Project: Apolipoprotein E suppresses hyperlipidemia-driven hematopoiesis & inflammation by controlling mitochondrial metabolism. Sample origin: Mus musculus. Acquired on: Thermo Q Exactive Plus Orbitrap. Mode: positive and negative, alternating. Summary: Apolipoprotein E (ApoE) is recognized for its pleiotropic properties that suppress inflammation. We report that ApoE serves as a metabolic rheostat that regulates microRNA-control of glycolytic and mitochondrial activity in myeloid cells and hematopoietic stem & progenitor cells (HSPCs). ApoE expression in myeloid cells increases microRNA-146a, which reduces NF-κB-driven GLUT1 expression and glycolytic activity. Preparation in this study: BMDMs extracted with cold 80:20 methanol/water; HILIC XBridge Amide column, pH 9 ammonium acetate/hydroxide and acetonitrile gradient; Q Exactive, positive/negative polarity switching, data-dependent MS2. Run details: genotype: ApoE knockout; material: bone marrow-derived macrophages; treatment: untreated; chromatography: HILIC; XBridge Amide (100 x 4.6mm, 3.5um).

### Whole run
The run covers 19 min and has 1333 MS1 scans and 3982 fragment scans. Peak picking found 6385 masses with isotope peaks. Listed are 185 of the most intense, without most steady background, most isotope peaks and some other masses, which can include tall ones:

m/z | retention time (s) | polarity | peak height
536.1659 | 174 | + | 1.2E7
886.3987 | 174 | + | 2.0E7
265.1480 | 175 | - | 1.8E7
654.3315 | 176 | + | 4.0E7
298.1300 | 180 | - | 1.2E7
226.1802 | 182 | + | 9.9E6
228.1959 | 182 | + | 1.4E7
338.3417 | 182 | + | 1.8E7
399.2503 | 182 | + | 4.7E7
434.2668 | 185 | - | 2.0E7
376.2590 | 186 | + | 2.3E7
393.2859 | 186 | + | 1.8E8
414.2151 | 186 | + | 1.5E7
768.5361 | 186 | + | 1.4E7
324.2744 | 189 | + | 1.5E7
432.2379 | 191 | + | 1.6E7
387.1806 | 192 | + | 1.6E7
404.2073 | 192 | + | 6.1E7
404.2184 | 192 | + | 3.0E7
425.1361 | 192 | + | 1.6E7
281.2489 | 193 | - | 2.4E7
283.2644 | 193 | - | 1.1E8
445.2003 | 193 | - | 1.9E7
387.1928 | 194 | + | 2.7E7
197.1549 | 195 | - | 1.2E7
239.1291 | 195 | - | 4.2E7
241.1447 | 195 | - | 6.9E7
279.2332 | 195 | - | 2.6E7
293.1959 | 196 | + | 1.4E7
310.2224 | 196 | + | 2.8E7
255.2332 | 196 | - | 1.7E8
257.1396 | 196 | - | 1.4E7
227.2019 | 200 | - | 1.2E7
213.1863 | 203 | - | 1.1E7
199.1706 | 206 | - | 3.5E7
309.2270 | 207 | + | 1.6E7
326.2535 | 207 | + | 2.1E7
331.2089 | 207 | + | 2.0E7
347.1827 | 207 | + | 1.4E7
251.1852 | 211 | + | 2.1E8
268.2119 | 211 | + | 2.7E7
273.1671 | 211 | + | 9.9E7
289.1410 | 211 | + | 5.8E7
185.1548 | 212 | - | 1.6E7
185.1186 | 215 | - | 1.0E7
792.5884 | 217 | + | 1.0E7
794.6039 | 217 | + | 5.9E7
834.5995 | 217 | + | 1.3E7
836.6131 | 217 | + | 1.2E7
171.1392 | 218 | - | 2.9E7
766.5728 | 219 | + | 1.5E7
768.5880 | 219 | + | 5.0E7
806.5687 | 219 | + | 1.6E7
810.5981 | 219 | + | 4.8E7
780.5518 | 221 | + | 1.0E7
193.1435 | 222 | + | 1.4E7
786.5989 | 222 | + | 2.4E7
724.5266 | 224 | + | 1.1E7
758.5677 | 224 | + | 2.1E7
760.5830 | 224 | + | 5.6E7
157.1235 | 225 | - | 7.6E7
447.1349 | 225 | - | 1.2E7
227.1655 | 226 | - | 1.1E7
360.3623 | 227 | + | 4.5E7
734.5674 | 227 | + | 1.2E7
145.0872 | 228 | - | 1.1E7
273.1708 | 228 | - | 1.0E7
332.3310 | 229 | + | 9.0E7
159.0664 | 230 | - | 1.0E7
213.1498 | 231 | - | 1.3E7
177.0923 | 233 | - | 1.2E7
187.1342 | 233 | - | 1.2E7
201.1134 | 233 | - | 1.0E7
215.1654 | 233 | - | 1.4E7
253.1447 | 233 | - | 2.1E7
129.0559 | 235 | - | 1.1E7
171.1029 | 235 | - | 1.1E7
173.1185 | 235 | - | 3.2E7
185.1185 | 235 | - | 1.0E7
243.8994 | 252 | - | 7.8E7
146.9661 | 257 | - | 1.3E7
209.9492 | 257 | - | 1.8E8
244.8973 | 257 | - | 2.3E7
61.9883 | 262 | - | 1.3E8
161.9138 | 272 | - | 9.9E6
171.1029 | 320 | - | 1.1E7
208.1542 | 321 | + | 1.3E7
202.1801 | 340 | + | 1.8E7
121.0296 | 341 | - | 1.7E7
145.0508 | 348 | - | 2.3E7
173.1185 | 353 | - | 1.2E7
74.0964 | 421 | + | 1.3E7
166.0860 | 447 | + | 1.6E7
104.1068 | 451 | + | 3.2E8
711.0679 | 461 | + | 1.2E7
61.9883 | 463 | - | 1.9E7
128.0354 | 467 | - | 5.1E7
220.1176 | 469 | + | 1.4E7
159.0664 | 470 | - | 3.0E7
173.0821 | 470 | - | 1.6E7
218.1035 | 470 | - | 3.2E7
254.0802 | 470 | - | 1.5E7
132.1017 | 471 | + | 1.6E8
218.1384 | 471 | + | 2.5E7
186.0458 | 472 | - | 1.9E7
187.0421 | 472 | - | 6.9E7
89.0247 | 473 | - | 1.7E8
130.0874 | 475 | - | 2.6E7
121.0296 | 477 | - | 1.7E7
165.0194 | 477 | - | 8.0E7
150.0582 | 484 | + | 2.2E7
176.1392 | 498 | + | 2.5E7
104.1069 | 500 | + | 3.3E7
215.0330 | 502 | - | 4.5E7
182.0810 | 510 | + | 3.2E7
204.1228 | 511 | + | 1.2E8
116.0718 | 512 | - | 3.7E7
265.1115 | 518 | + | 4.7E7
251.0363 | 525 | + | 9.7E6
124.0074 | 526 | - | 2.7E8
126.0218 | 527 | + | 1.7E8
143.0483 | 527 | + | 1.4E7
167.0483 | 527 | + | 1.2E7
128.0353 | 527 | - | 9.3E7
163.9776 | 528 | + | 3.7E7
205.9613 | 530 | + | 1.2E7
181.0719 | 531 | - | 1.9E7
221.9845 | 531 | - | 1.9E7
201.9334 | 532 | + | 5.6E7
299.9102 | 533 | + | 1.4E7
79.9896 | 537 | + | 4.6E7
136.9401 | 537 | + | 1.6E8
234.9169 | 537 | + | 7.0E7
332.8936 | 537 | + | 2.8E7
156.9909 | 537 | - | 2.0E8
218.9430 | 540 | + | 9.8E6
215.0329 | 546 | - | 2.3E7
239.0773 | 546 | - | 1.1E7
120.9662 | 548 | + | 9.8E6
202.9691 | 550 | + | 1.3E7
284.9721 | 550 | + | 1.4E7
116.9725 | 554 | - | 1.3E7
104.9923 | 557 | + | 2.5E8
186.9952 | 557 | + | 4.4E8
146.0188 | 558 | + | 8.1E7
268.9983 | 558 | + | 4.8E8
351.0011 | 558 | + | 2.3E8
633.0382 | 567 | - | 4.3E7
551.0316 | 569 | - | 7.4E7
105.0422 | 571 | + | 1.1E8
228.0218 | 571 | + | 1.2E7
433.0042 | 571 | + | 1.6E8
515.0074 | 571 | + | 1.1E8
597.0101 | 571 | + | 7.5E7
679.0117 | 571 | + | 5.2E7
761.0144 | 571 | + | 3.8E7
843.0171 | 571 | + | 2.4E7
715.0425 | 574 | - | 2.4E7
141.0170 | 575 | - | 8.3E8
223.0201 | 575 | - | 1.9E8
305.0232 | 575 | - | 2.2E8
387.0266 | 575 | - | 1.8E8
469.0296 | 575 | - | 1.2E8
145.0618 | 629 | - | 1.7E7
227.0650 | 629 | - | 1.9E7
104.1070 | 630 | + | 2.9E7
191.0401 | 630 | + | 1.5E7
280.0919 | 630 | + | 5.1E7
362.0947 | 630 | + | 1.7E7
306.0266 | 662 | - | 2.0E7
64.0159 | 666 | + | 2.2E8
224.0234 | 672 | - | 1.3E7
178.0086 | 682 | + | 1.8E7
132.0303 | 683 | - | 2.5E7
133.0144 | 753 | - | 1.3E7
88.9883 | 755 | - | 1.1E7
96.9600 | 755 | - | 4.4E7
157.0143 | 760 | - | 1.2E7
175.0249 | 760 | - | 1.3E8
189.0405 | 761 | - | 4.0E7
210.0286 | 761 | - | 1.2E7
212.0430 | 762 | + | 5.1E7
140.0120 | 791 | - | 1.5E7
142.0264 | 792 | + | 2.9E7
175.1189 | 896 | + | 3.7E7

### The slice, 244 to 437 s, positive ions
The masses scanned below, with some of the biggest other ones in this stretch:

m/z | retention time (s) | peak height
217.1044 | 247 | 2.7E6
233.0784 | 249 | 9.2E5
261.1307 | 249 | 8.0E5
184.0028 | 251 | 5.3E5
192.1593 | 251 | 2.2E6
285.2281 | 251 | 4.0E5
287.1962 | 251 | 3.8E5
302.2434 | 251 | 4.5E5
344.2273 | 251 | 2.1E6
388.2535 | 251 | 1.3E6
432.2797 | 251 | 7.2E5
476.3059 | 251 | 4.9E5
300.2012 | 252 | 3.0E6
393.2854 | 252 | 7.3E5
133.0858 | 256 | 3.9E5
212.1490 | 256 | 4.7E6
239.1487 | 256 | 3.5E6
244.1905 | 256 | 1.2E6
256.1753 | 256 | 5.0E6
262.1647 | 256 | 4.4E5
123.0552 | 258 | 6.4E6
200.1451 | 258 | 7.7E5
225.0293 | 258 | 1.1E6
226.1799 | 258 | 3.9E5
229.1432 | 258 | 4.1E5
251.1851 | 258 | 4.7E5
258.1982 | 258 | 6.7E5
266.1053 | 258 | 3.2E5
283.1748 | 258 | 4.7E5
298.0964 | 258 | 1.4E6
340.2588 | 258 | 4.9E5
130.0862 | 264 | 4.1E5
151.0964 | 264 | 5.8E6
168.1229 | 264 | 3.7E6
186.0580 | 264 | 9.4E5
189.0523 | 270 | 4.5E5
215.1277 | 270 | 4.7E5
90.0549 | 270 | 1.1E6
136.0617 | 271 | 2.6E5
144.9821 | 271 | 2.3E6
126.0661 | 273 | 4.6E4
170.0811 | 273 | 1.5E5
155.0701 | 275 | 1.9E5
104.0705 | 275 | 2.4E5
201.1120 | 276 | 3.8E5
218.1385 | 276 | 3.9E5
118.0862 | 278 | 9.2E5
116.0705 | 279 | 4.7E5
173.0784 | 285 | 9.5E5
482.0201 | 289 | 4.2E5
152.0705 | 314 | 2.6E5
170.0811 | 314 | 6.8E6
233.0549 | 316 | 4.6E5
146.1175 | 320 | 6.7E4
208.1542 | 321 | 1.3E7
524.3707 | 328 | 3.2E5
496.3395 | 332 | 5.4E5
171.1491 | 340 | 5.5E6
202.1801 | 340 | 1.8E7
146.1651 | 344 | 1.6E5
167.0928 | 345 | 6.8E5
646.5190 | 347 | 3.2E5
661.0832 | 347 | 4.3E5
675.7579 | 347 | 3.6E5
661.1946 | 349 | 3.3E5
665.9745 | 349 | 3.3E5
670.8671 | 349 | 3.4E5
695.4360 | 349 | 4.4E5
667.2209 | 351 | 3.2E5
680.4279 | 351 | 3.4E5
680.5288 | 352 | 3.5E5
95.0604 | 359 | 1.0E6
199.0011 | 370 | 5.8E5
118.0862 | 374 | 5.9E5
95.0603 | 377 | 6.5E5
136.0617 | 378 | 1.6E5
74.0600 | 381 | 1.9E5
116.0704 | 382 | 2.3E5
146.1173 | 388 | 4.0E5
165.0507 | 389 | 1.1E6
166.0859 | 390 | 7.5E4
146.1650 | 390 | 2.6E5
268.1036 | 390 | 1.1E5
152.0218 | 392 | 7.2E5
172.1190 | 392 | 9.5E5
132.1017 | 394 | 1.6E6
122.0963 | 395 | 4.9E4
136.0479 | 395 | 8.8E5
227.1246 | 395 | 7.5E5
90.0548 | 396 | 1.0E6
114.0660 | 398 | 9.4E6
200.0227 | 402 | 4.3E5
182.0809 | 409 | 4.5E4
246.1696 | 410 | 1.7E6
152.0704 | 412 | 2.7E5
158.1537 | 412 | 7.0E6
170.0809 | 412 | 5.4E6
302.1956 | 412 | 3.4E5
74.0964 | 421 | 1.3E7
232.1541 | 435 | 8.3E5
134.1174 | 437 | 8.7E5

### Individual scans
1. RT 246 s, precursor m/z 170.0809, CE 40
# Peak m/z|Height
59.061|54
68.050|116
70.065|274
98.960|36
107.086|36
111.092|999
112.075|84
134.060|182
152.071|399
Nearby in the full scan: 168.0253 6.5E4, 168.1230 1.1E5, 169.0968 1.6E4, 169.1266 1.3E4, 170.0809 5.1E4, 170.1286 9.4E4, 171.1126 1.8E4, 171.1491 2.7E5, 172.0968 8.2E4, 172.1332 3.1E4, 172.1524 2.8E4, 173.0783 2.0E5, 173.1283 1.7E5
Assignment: The ion is C8H12NO3+. Much of the strong signal is not assigned to this ion. The spectrum may be mixed.

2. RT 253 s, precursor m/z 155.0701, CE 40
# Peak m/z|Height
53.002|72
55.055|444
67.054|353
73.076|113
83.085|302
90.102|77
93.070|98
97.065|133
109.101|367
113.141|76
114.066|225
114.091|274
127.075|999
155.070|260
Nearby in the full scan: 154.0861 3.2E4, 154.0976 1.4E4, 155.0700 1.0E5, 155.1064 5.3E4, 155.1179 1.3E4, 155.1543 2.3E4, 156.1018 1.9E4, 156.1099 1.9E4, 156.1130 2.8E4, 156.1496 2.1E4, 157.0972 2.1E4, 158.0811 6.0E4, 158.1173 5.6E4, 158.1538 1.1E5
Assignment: The ion is C8H11O3+. Estimated probability 0.95.
Fragment ions: 53.002 = C3HO+; 55.055 = C4H7+; 67.054 = C5H7+ loss of C3H4O3; 83.085 = C6H11+ loss of C2O3; 93.070 = C7H9+ loss of CH2O3; 97.065 = C6H9O+ loss of C2H2O2; 127.075 = C7H11O2+ loss of CO; 155.070 = C8H11O3+ (precursor)

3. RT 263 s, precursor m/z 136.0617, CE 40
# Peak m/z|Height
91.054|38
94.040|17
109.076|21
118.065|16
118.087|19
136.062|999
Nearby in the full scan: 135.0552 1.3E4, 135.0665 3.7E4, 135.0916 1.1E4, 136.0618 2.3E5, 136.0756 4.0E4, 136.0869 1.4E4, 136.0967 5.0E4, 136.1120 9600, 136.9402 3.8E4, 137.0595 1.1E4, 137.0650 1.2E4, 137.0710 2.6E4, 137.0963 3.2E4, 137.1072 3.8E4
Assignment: Ion formula probably C5H6N5+.

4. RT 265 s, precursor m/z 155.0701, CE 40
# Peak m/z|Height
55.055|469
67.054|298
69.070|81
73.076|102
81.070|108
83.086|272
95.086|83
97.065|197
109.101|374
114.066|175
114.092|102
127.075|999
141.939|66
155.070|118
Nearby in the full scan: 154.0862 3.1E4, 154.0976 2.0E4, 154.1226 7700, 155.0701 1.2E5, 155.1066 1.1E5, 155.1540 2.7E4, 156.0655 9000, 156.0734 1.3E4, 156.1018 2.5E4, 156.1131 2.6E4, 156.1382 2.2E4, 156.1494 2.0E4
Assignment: The ion is C8H11O3+. Estimated probability 0.95.
Fragment ions: 55.055 = C4H7+; 67.054 = C5H7+ loss of C3H4O3; 69.070 = C5H9+ loss of C3H2O3; 81.070 = C6H9+ loss of C2H2O3; 83.086 = C6H11+ loss of C2O3; 97.065 = C6H9O+ loss of C2H2O2; 127.075 = C7H11O2+ loss of CO; 155.070 = C8H11O3+ (precursor)

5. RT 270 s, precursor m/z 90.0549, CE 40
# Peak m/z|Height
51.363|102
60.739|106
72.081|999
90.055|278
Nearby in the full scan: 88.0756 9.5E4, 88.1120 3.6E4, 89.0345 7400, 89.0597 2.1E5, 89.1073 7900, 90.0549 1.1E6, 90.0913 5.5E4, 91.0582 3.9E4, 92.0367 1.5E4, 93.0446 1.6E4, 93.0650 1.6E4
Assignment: The ion is C3H8NO2+. A better scan would help confirm this. Much of the strong signal is not assigned to this ion.

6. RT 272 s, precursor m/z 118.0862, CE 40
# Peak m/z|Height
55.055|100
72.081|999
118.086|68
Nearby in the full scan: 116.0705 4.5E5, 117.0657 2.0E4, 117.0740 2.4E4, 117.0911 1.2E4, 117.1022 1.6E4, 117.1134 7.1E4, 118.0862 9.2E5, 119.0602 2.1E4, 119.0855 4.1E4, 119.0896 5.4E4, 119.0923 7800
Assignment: The ion is C5H12NO2+. Estimated probability 1.00. Likely class: Carboxylic acids and derivatives.
Fragment ions: 55.055 = C4H7+ loss of CH5NO2; 72.081 = C4H10N+ loss of CH2O2; 118.086 = C5H12NO2+ (precursor)

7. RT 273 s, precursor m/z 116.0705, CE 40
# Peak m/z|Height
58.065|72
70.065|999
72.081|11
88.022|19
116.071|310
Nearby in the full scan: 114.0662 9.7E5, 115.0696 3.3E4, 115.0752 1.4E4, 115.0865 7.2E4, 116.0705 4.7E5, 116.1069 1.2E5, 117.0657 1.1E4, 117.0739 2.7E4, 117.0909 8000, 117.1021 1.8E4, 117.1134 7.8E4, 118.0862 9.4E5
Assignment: The ion is C5H10NO2+. Estimated probability 1.00. Likely class: Carboxylic acids and derivatives.
Ranked candidates for C5H9NO2 [M+H]+: Proline, O=C(O)C1CCCN1 (0.36); 3-amino-4,4-dimethyloxetan-2-one, CC1(C)OC(=O)C1N (0.03); Allylglycine, C=CCC(N)C(=O)O (0.03); other (0.58)
Fragment ions: 58.065 = C3H8N+ loss of C2H2O2; 70.065 = C4H8N+ loss of CH2O2; 116.071 = C5H10NO2+ (precursor)

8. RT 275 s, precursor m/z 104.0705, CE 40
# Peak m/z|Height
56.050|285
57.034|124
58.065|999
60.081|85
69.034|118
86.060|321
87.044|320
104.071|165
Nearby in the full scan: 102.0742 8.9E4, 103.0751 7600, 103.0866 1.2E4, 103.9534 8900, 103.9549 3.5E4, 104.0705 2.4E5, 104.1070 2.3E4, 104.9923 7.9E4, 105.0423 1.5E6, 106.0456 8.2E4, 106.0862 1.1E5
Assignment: Ion C4H10NO2+, likely [M+H]+ of C4H9NO2; structure open. Estimated probability 0.89.
Fragment ions: 56.050 = C3H6N+ loss of CH4O2; 57.034 = C3H5O+ loss of CH5NO; 58.065 = C3H8N+ loss of CH2O2; 60.081 = C3H10N+ loss of CO2; 69.034 = C4H5O+ loss of H2O + NH3; 86.060 = C4H8NO+ loss of H2O; 87.044 = C4H7O2+ loss of NH3; 104.071 = C4H10NO2+ (precursor)

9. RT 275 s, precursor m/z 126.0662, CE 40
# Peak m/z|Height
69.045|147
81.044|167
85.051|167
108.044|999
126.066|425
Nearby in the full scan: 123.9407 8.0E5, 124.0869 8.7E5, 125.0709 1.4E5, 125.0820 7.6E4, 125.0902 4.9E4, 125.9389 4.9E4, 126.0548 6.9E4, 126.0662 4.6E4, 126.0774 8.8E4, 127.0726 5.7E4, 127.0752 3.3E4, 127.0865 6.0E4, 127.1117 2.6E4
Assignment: Ion formula probably C5H8N3O+. A better scan would help confirm this. The spectrum may be mixed.

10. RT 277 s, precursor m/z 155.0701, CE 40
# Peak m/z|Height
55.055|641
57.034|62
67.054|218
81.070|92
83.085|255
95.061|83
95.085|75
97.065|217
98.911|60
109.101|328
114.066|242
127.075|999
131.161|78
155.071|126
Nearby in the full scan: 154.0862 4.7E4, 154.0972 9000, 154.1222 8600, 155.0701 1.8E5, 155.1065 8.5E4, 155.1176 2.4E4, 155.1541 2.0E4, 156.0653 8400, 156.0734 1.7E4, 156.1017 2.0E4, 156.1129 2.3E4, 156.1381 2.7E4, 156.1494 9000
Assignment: The ion is C8H11O3+. Estimated probability 0.95.
Fragment ions: 55.055 = C4H7+; 57.034 = C3H5O+ loss of C5H6O2; 67.054 = C5H7+ loss of C3H4O3; 81.070 = C6H9+ loss of C2H2O3; 83.085 = C6H11+ loss of C2O3; 97.065 = C6H9O+ loss of C2H2O2; 127.075 = C7H11O2+ loss of CO; 155.071 = C8H11O3+ (precursor)

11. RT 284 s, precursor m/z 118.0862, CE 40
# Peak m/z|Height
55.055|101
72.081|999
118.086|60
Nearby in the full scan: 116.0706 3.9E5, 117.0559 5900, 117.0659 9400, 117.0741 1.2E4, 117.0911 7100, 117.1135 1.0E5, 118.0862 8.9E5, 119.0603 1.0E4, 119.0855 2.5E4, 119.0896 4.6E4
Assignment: The ion is C5H12NO2+. Estimated probability 1.00. Likely class: Carboxylic acids and derivatives.
Fragment ions: 55.055 = C4H7+ loss of CH5NO2; 72.081 = C4H10N+ loss of CH2O2; 118.086 = C5H12NO2+ (precursor)

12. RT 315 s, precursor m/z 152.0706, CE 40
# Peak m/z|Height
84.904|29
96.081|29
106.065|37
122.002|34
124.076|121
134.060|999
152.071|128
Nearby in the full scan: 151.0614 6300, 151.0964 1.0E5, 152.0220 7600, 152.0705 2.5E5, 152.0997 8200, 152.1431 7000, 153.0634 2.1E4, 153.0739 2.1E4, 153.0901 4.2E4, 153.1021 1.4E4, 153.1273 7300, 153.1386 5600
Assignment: The ion is C8H10NO2+. Estimated probability 1.00.
Fragment ions: 124.076 = C7H10NO+ loss of CO; 134.060 = C8H8NO+ loss of H2O; 152.071 = C8H10NO2+ (precursor)

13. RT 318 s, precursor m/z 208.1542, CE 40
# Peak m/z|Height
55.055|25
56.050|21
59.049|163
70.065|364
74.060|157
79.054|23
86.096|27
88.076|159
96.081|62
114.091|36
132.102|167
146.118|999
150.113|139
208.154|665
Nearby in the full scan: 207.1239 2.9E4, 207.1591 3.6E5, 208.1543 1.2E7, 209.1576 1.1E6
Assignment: The ion is C9H22NO4+. Estimated probability 1.00.
Fragment ions: 59.049 = C3H7O+; 70.065 = C4H8N+; 74.060 = C3H8NO+; 88.076 = C4H10NO+; 96.081 = C6H10N+; 132.102 = C6H14NO2+ loss of C3H8O2; 146.118 = C7H16NO2+ loss of C2H6O2; 150.113 = C6H16NO3+ loss of C3H6O; 208.154 = C9H22NO4+ (precursor)

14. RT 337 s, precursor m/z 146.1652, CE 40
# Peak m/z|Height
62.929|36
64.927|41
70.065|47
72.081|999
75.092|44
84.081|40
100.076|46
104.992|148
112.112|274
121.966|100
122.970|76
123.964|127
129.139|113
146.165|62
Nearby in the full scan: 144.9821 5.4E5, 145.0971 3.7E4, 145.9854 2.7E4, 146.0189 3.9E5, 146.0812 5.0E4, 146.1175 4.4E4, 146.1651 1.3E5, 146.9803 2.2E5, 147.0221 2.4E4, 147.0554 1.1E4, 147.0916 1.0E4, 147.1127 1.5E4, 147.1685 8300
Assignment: Tentatively spermidine, NCCCCNCCCN (C7H19N3, [M+H]+). Estimated probability 0.50. Likely class: Organonitrogen compounds. The spectrum may be mixed.
Ranked candidates for C7H19N3 [M+H]+: spermidine, NCCCCNCCCN (0.50); other (0.50)
Fragment ions: 70.065 = C4H8N+; 72.081 = C4H10N+ loss of C3H10N2; 75.092 = C3H11N2+ loss of C4H9N; 129.139 = C7H17N2+ loss of NH3; 146.165 = C7H20N3+ (precursor)

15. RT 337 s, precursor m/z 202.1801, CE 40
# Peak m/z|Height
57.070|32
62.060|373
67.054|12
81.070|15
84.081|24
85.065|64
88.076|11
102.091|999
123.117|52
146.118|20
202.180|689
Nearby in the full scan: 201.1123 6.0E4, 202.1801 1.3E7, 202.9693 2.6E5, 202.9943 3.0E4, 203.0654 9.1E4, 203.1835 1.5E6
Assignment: Neutral formula C11H23NO2 ([M+H]+); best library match 4-Hydroxy-1-(2-hydroxyethyl)-2,2,6,6-tetramethylpiperidine, SMILES CC1(C)CC(O)CC(C)(C)N1CCO.
Fragment ions: 62.060 = C2H8NO+; 67.054 = C5H7+; 81.070 = C6H9+; 84.081 = C5H10N+ tetrahydropyridinium (piperidine type); 85.065 = C5H9O+; 88.076 = C4H10NO+; 102.091 = C5H12NO+; 123.117 = C9H15+; 146.118 = C7H16NO2+ loss of C4H8; 202.180 = C11H24NO2+ (precursor)

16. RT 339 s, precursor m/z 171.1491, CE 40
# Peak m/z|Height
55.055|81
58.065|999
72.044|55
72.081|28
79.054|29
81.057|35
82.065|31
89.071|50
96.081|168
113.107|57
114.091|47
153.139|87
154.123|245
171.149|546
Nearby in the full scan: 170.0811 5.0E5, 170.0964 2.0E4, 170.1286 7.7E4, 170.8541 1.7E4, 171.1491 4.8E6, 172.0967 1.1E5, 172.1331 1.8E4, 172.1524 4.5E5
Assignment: Ion C9H19N2O+, likely [M+H]+ of C9H18N2O; structure open. Estimated probability 0.98.
Ranked candidates for C9H18N2O [M+H]+: CC1(C)CC(=NO)CC(C)(C)N1 (0.38); other (0.62)
Fragment ions: 55.055 = C4H7+; 58.065 = C3H8N+; 72.044 = C3H6NO+ loss of C6H13N; 89.071 = C3H9N2O+ loss of C6H10; 96.081 = C6H10N+ loss of C3H9NO; 113.107 = C6H13N2+ loss of C3H6O; 114.091 = C6H12NO+ loss of C3H7N; 153.139 = C9H17N2+ loss of H2O; 154.123 = C9H16NO+ loss of NH3; 171.149 = C9H19N2O+ (precursor)

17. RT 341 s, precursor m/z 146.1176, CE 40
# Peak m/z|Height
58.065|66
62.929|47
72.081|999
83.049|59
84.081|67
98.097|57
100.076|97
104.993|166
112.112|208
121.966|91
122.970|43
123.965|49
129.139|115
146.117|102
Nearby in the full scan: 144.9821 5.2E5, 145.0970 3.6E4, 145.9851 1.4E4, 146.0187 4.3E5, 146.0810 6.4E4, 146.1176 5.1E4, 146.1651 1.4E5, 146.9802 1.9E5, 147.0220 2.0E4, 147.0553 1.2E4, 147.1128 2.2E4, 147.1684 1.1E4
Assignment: This mass peaks at the same time as that of scan 13, which has this ion among its fragments, so it may be a piece formed before the scan. Without that clue: The ion is C7H16NO2+. Estimated probability 1.00. Likely class: Carboxylic acids and derivatives.
Fragment ions: 58.065 = C3H8N+ loss of C4H8O2; 72.081 = C4H10N+ loss of C3H6O2; 83.049 = C5H7O+; 84.081 = C5H10N+ loss of C2H6O2; 98.097 = C6H12N+ loss of CH4O2; 100.076 = C5H10NO+ loss of C2H6O; 146.117 = C7H16NO2+ (precursor)

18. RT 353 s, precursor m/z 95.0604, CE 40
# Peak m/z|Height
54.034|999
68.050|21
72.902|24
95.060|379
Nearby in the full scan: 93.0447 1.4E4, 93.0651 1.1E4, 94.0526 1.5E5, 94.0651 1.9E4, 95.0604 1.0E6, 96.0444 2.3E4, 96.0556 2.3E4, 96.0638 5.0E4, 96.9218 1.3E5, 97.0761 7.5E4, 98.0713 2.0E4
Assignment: The ion is C5H7N2+. Estimated probability 0.99.
Fragment ions: 54.034 = C3H4N+ loss of C2H3N; 95.060 = C5H7N2+ (precursor)

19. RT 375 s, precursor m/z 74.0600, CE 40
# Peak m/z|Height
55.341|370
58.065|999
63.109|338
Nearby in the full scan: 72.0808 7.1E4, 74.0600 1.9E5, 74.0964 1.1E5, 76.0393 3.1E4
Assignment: The ion is C3H8NO+. A better scan would help confirm this.

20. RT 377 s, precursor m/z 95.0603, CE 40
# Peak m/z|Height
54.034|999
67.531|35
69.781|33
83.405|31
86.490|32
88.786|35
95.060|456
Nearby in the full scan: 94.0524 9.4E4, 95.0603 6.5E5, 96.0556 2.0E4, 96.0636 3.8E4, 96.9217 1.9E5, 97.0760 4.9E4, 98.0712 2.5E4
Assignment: The ion is C5H7N2+. A better scan would help confirm this. Estimated probability 0.96.
Fragment ions: 54.034 = C3H4N+ loss of C2H3N; 95.060 = C5H7N2+ (precursor)

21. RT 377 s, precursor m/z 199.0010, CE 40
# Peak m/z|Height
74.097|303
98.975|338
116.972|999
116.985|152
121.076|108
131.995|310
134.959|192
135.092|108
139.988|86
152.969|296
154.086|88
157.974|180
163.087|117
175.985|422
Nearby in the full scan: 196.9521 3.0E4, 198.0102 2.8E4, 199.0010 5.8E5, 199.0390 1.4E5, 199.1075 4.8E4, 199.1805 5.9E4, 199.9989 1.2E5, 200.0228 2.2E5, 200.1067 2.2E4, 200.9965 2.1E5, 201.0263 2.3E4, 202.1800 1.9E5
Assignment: Likely inorganic or metal-containing ion. Estimated probability 0.80.

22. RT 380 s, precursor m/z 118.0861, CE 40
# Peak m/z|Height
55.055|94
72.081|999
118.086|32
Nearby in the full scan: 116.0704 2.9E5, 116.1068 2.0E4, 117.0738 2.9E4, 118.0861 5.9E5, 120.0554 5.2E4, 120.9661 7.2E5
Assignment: The ion is C5H12NO2+. Estimated probability 1.00. Likely class: Carboxylic acids and derivatives.
Fragment ions: 55.055 = C4H7+ loss of CH5NO2; 72.081 = C4H10N+ loss of CH2O2; 118.086 = C5H12NO2+ (precursor)

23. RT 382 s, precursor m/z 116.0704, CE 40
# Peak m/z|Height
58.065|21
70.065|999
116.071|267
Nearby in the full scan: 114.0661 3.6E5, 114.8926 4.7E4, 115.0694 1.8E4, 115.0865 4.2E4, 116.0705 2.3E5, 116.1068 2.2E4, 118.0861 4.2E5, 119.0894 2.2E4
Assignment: [M+H]+ of C5H9NO2; probably Proline, O=C(O)C1CCCN1 or a near isomer. Estimated probability 0.84. Likely class: Carboxylic acids and derivatives.
Ranked candidates for C5H9NO2 [M+H]+: Proline, O=C(O)C1CCCN1 (0.49); other (0.51)
Fragment ions: 70.065 = C4H8N+ loss of CH2O2; 116.071 = C5H10NO2+ (precursor)

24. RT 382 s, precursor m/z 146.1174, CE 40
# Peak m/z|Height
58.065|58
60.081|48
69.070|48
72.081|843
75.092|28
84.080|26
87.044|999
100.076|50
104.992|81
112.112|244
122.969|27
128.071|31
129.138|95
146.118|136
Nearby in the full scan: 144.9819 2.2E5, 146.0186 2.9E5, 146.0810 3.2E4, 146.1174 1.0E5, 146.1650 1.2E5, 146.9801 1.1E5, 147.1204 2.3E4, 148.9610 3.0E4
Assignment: Neutral losses: C3H9N to 87.044. By mass alone: 112.112 C7H14N+, 100.076 C5H10NO+, 87.044 C4H7O2+, 72.081 C4H10N+, 58.065 C3H8N+. The spectrum may be mixed.

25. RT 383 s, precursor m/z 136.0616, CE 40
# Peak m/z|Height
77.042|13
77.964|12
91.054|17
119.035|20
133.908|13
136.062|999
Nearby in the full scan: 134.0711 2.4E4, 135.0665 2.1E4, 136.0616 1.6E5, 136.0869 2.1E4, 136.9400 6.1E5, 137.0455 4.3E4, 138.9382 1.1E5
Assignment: Ion formula probably C5H6N5+.

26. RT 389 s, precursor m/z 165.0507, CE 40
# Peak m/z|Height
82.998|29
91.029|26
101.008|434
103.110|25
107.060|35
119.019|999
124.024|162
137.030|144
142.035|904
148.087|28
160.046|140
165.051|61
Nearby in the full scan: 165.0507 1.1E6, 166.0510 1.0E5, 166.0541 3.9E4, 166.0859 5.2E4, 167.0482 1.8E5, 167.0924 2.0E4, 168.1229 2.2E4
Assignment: Reads as magnesium adduct ion (MgC6H9N2O2+). Estimated probability 0.94.

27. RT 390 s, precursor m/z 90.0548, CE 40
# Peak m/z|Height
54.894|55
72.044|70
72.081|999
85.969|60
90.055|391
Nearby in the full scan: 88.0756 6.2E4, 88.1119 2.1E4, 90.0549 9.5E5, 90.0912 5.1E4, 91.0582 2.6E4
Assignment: Ion formula probably C3H8NO2+. Much of the strong signal is not assigned to this ion.

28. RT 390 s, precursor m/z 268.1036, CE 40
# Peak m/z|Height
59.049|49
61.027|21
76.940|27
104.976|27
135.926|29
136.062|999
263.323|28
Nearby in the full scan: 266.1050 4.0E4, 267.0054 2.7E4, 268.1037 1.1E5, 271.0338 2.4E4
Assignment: Ion formula probably C10H14N5O4+. Estimated probability 0.66.
Ranked candidates for C10H13N5O4 [M+H]+: Adenosine, Nc1ncnc2c1ncn2C1OC(CO)C(O)C1O (0.13); other (0.87)
Fragment ions: 59.049 = C3H7O+; 136.062 = C5H6N5+

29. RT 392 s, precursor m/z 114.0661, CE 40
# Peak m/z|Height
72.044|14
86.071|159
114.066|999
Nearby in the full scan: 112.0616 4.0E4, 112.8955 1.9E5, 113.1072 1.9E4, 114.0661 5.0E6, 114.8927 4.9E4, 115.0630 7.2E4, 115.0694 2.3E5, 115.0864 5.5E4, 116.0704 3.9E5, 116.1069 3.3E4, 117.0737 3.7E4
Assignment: [M+H]+ of C4H7N3O; a weak lead is Creatinine, CN1CC(=O)NC1=N or something close to it. Estimated probability 0.68.
Ranked candidates for C4H7N3O [M+H]+: Creatinine, CN1CC(=O)NC1=N (0.34); other (0.66)
Fragment ions: 72.044 = C3H6NO+ loss of CH2N2; 86.071 = C3H8N3+ loss of CO; 114.066 = C4H8N3O+ (precursor)

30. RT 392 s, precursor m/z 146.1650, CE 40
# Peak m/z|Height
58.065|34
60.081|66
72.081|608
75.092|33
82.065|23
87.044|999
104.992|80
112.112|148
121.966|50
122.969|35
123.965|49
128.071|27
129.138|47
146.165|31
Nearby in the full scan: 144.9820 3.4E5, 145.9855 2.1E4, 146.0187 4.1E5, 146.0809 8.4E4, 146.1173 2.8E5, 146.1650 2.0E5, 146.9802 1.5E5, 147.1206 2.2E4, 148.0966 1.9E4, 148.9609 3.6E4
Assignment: [M+H]+ of C7H19N3, probably spermidine, NCCCCNCCCN. Much of the strong signal is not assigned to this ion. The spectrum may be mixed.

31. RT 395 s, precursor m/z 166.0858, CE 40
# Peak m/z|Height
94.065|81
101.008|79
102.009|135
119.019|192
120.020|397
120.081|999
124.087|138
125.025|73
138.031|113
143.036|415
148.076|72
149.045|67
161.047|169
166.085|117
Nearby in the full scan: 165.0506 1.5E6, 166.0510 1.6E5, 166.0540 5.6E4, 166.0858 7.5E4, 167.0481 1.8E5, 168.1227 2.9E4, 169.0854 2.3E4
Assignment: [M+H]+ of C9H11NO2; a weak lead is Phenylalanine, NC(Cc1ccccc1)C(=O)O or something close to it. Estimated probability 0.66. The spectrum may be mixed.
Ranked candidates for C9H11NO2 [M+H]+: Phenylalanine, NC(Cc1ccccc1)C(=O)O (0.40); phenyl-Alanine, CC(Nc1ccccc1)C(=O)O (0.04); other (0.56)
Fragment ions: 94.065 = C6H8N+ loss of C3H4O2; 120.020 = C7H4O2+•; 120.081 = C8H10N+ loss of CH2O2; 148.076 = C9H10NO+ loss of H2O; 166.085 = C9H12NO2+ (precursor)

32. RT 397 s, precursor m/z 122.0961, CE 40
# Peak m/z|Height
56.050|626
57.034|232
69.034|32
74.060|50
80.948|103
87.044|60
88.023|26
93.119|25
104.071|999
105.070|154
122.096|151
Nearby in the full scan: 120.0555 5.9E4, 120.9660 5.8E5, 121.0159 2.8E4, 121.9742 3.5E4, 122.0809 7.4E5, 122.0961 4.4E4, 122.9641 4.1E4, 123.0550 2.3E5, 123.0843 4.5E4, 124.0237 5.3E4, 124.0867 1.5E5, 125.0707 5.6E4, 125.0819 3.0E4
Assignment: The ion is C8H12N+. The spectrum may be mixed.

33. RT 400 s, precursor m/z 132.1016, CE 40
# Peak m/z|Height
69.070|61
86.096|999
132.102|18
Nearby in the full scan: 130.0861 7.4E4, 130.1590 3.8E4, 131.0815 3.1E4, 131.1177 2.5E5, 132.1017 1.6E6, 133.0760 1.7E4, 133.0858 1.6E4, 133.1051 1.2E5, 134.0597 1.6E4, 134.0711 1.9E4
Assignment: [M+H]+ of C6H13NO2; a weak lead is Isoleucine, CCC(C)C(N)C(=O)O or something close to it. Estimated probability 0.53. Likely class: Carboxylic acids and derivatives.
Ranked candidates for C6H13NO2 [M+H]+: Isoleucine, CCC(C)C(N)C(=O)O (0.32); Leucine, CC(C)CC(N)C(=O)O (0.09); Norleucine, CCCCC(N)C(=O)O (0.03); other (0.56)
Fragment ions: 69.070 = C5H9+ loss of CH5NO2; 86.096 = C5H12N+ loss of CH2O2; 132.102 = C6H14NO2+ (precursor)

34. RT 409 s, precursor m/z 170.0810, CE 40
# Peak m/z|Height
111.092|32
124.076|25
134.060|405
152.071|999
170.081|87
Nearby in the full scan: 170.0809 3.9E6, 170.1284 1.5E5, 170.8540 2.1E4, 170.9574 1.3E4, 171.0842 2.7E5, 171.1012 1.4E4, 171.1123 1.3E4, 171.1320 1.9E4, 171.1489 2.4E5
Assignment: [M+H]+ of C8H11NO3; probably pyridoxine, Cc1ncc(CO)c(CO)c1O or a near isomer. Estimated probability 0.85. Likely class: Pyridines and derivatives.
Ranked candidates for C8H11NO3 [M+H]+: pyridoxine, Cc1ncc(CO)c(CO)c1O (0.46); other (0.54)
Fragment ions: 134.060 = C8H8NO+ loss of 2 H2O; 152.071 = C8H10NO2+ loss of H2O; 170.081 = C8H12NO3+ (precursor)

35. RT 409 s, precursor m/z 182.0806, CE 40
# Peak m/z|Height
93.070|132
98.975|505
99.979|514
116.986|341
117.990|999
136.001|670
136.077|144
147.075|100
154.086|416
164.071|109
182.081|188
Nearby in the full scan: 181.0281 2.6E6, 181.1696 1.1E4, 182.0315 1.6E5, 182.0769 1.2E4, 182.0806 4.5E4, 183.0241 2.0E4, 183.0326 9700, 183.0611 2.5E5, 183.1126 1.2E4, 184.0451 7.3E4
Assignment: Neutral losses: CO to 154.086. By mass alone: 154.086 C8H12NO2+, 93.070 C7H9+. The spectrum may be mixed.

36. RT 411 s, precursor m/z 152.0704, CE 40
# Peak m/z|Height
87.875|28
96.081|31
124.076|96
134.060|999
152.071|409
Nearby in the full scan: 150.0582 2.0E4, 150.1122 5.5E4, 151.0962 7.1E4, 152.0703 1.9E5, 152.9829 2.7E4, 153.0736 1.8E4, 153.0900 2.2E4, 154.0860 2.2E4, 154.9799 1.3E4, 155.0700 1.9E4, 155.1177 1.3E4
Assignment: Appears at about the same time as scan 34, and the two masses fit one molecule, C8H11NO3, as [M+H]+ there and [M+H-H2O]+ here. That would make the ion C8H10NO2+.
Fragment ions: 124.076 = C7H10NO+ loss of CO; 134.060 = C8H8NO+ loss of H2O; 152.071 = C8H10NO2+ (precursor)

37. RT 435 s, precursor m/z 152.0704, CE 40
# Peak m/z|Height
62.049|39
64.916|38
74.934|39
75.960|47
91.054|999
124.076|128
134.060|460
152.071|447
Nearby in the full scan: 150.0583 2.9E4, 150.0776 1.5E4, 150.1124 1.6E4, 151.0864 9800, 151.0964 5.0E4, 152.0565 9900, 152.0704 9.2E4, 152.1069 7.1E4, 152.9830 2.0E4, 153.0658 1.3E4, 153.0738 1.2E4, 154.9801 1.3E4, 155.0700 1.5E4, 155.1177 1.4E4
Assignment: This mass peaks at the same time as that of scan 34, and together they fit one molecule, C8H11NO3, as [M+H]+ there and [M+H-H2O]+ here. The ion is then C8H10NO2+.
Fragment ions: 91.054 = C7H7+ loss of CH3NO2; 124.076 = C7H10NO+ loss of CO; 134.060 = C8H8NO+ loss of H2O; 152.071 = C8H10NO2+ (precursor)

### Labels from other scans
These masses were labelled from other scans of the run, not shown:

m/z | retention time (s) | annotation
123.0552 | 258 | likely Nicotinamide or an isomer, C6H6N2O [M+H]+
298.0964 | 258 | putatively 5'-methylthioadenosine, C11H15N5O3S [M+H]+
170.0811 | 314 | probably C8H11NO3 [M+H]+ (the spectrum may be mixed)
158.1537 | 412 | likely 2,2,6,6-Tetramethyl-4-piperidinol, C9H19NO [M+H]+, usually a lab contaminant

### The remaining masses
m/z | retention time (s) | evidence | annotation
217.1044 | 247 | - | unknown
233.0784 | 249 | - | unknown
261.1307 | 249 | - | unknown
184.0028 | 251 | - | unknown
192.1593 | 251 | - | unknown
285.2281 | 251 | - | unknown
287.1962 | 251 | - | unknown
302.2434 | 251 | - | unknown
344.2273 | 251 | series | probably a PEG-type polymer or detergent, in a series 44.026 Da apart in neutral mass
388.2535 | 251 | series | probably a PEG-type polymer or detergent, in a series 44.026 Da apart in neutral mass
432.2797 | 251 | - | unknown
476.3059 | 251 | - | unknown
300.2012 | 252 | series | probably a PEG-type polymer or detergent, in a series 44.026 Da apart in neutral mass
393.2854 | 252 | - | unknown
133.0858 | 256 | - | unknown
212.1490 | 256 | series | probably a PEG-type polymer or detergent, in a series 44.026 Da apart in neutral mass
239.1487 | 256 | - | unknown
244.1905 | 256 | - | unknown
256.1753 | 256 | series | probably a PEG-type polymer or detergent, in a series 44.026 Da apart in neutral mass
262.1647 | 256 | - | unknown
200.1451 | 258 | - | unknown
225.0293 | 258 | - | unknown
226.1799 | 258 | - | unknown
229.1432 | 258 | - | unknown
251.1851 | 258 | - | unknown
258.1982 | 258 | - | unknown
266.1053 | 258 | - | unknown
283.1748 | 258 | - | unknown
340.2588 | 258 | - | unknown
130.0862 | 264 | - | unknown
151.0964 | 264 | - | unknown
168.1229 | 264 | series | probably a PEG-type polymer or detergent, in a series 44.026 Da apart in neutral mass
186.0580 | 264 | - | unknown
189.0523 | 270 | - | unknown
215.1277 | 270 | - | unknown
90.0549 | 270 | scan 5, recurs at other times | probably C3H8NO2+ (the spectrum may be mixed) (perhaps background, or a peak's tail)
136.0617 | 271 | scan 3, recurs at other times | tentatively C5H6N5+ (perhaps background, or a peak's tail)
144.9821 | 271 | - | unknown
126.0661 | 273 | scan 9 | tentatively C5H8N3O+ (the spectrum may be mixed)
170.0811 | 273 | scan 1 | probably C8H12NO3+ (the spectrum may be mixed)
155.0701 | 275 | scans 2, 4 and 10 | C8H11O3+
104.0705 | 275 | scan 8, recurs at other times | probably C4H9NO2 [M+H]+ (perhaps background, or a peak's tail)
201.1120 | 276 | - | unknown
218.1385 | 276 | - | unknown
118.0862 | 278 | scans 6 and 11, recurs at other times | C5H12NO2+ (perhaps background, or a peak's tail)
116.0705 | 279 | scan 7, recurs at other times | C5H10NO2+ (perhaps background, or a peak's tail)
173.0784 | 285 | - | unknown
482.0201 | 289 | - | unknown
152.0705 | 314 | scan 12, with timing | probably [M+H-H2O]+ of the molecule that gives 170.0811 (C8H11NO3)
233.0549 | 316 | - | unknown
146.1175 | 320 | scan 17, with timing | C7H16NO2+, probably an in-source fragment of the molecule that gives 208.1542 (C9H22NO4+)
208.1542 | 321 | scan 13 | C9H22NO4+
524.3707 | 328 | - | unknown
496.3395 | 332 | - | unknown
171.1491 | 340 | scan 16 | probably C9H18N2O [M+H]+
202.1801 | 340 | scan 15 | putatively 4-Hydroxy-1-(2-hydroxyethyl)-2,2,6,6-tetramethylpiperidine, C11H23NO2 [M+H]+, usually a lab contaminant
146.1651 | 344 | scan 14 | tentatively spermidine, C7H19N3 [M+H]+ (the spectrum may be mixed)
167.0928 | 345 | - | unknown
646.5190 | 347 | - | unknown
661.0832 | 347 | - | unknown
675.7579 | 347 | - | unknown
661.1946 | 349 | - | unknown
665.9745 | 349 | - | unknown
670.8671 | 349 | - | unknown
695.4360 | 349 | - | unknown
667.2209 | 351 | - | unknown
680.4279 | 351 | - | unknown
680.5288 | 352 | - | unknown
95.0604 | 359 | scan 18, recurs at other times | C5H7N2+ (perhaps background, or a peak's tail)
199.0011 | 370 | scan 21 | probably an inorganic or metal-containing ion
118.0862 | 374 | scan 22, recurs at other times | C5H12NO2+ (perhaps background, or a peak's tail)
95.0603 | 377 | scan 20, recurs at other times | probably C5H7N2+ (perhaps background, or a peak's tail)
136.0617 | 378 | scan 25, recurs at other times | tentatively C5H6N5+ (perhaps background, or a peak's tail)
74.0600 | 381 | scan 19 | probably C3H8NO+
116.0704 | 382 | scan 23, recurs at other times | likely Proline or an isomer, C5H9NO2 [M+H]+ (perhaps background, or a peak's tail)
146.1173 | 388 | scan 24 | unknown
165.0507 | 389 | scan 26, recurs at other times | probably a magnesium adduct ion (perhaps background, or a peak's tail)
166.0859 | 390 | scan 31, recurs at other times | tentatively Phenylalanine or an isomer, C9H11NO2 [M+H]+ (the spectrum may be mixed) (perhaps background, or a peak's tail)
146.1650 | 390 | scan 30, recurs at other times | likely spermidine, C7H19N3 [M+H]+ (the spectrum may be mixed) (perhaps background, or a peak's tail)
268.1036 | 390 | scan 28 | tentatively C10H14N5O4+
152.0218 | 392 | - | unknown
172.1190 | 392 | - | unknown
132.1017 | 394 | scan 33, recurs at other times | tentatively Isoleucine or an isomer, C6H13NO2 [M+H]+ (perhaps background, or a peak's tail)
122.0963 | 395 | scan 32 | probably C8H12N+ (the spectrum may be mixed)
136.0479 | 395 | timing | probably [M+Na]+ of the molecule that gives 114.0660 (tentatively Creatinine or an isomer)
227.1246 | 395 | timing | probably [2M+H]+ of the molecule that gives 114.0660 (tentatively Creatinine or an isomer)
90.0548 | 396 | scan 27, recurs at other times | tentatively C3H8NO2+ (the spectrum may be mixed) (perhaps background, or a peak's tail)
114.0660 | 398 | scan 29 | tentatively Creatinine or an isomer, C4H7N3O [M+H]+
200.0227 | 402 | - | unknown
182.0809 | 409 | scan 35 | unknown
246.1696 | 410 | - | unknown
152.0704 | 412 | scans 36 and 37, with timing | probably [M+H-H2O]+ of the molecule that gives 170.0809 (likely pyridoxine or an isomer)
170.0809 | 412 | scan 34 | likely pyridoxine or an isomer, C8H11NO3 [M+H]+
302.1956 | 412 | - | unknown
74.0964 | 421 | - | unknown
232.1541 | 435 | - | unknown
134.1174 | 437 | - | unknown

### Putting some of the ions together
- At 314 s, 2 masses probably come from one molecule, C8H11NO3: 170.0811 [M+H]+ and 152.0705 [M+H-H2O]+.
- At 398 s, 3 masses probably come from one molecule, tentatively Creatinine or an isomer (C4H7N3O): 114.0660 [M+H]+, 136.0479 [M+Na]+ and 227.1246 [2M+H]+.
- At 412 s, 2 masses probably come from one molecule, likely pyridoxine or an isomer (C8H11NO3): 170.0809 [M+H]+ and 152.0704 [M+H-H2O]+.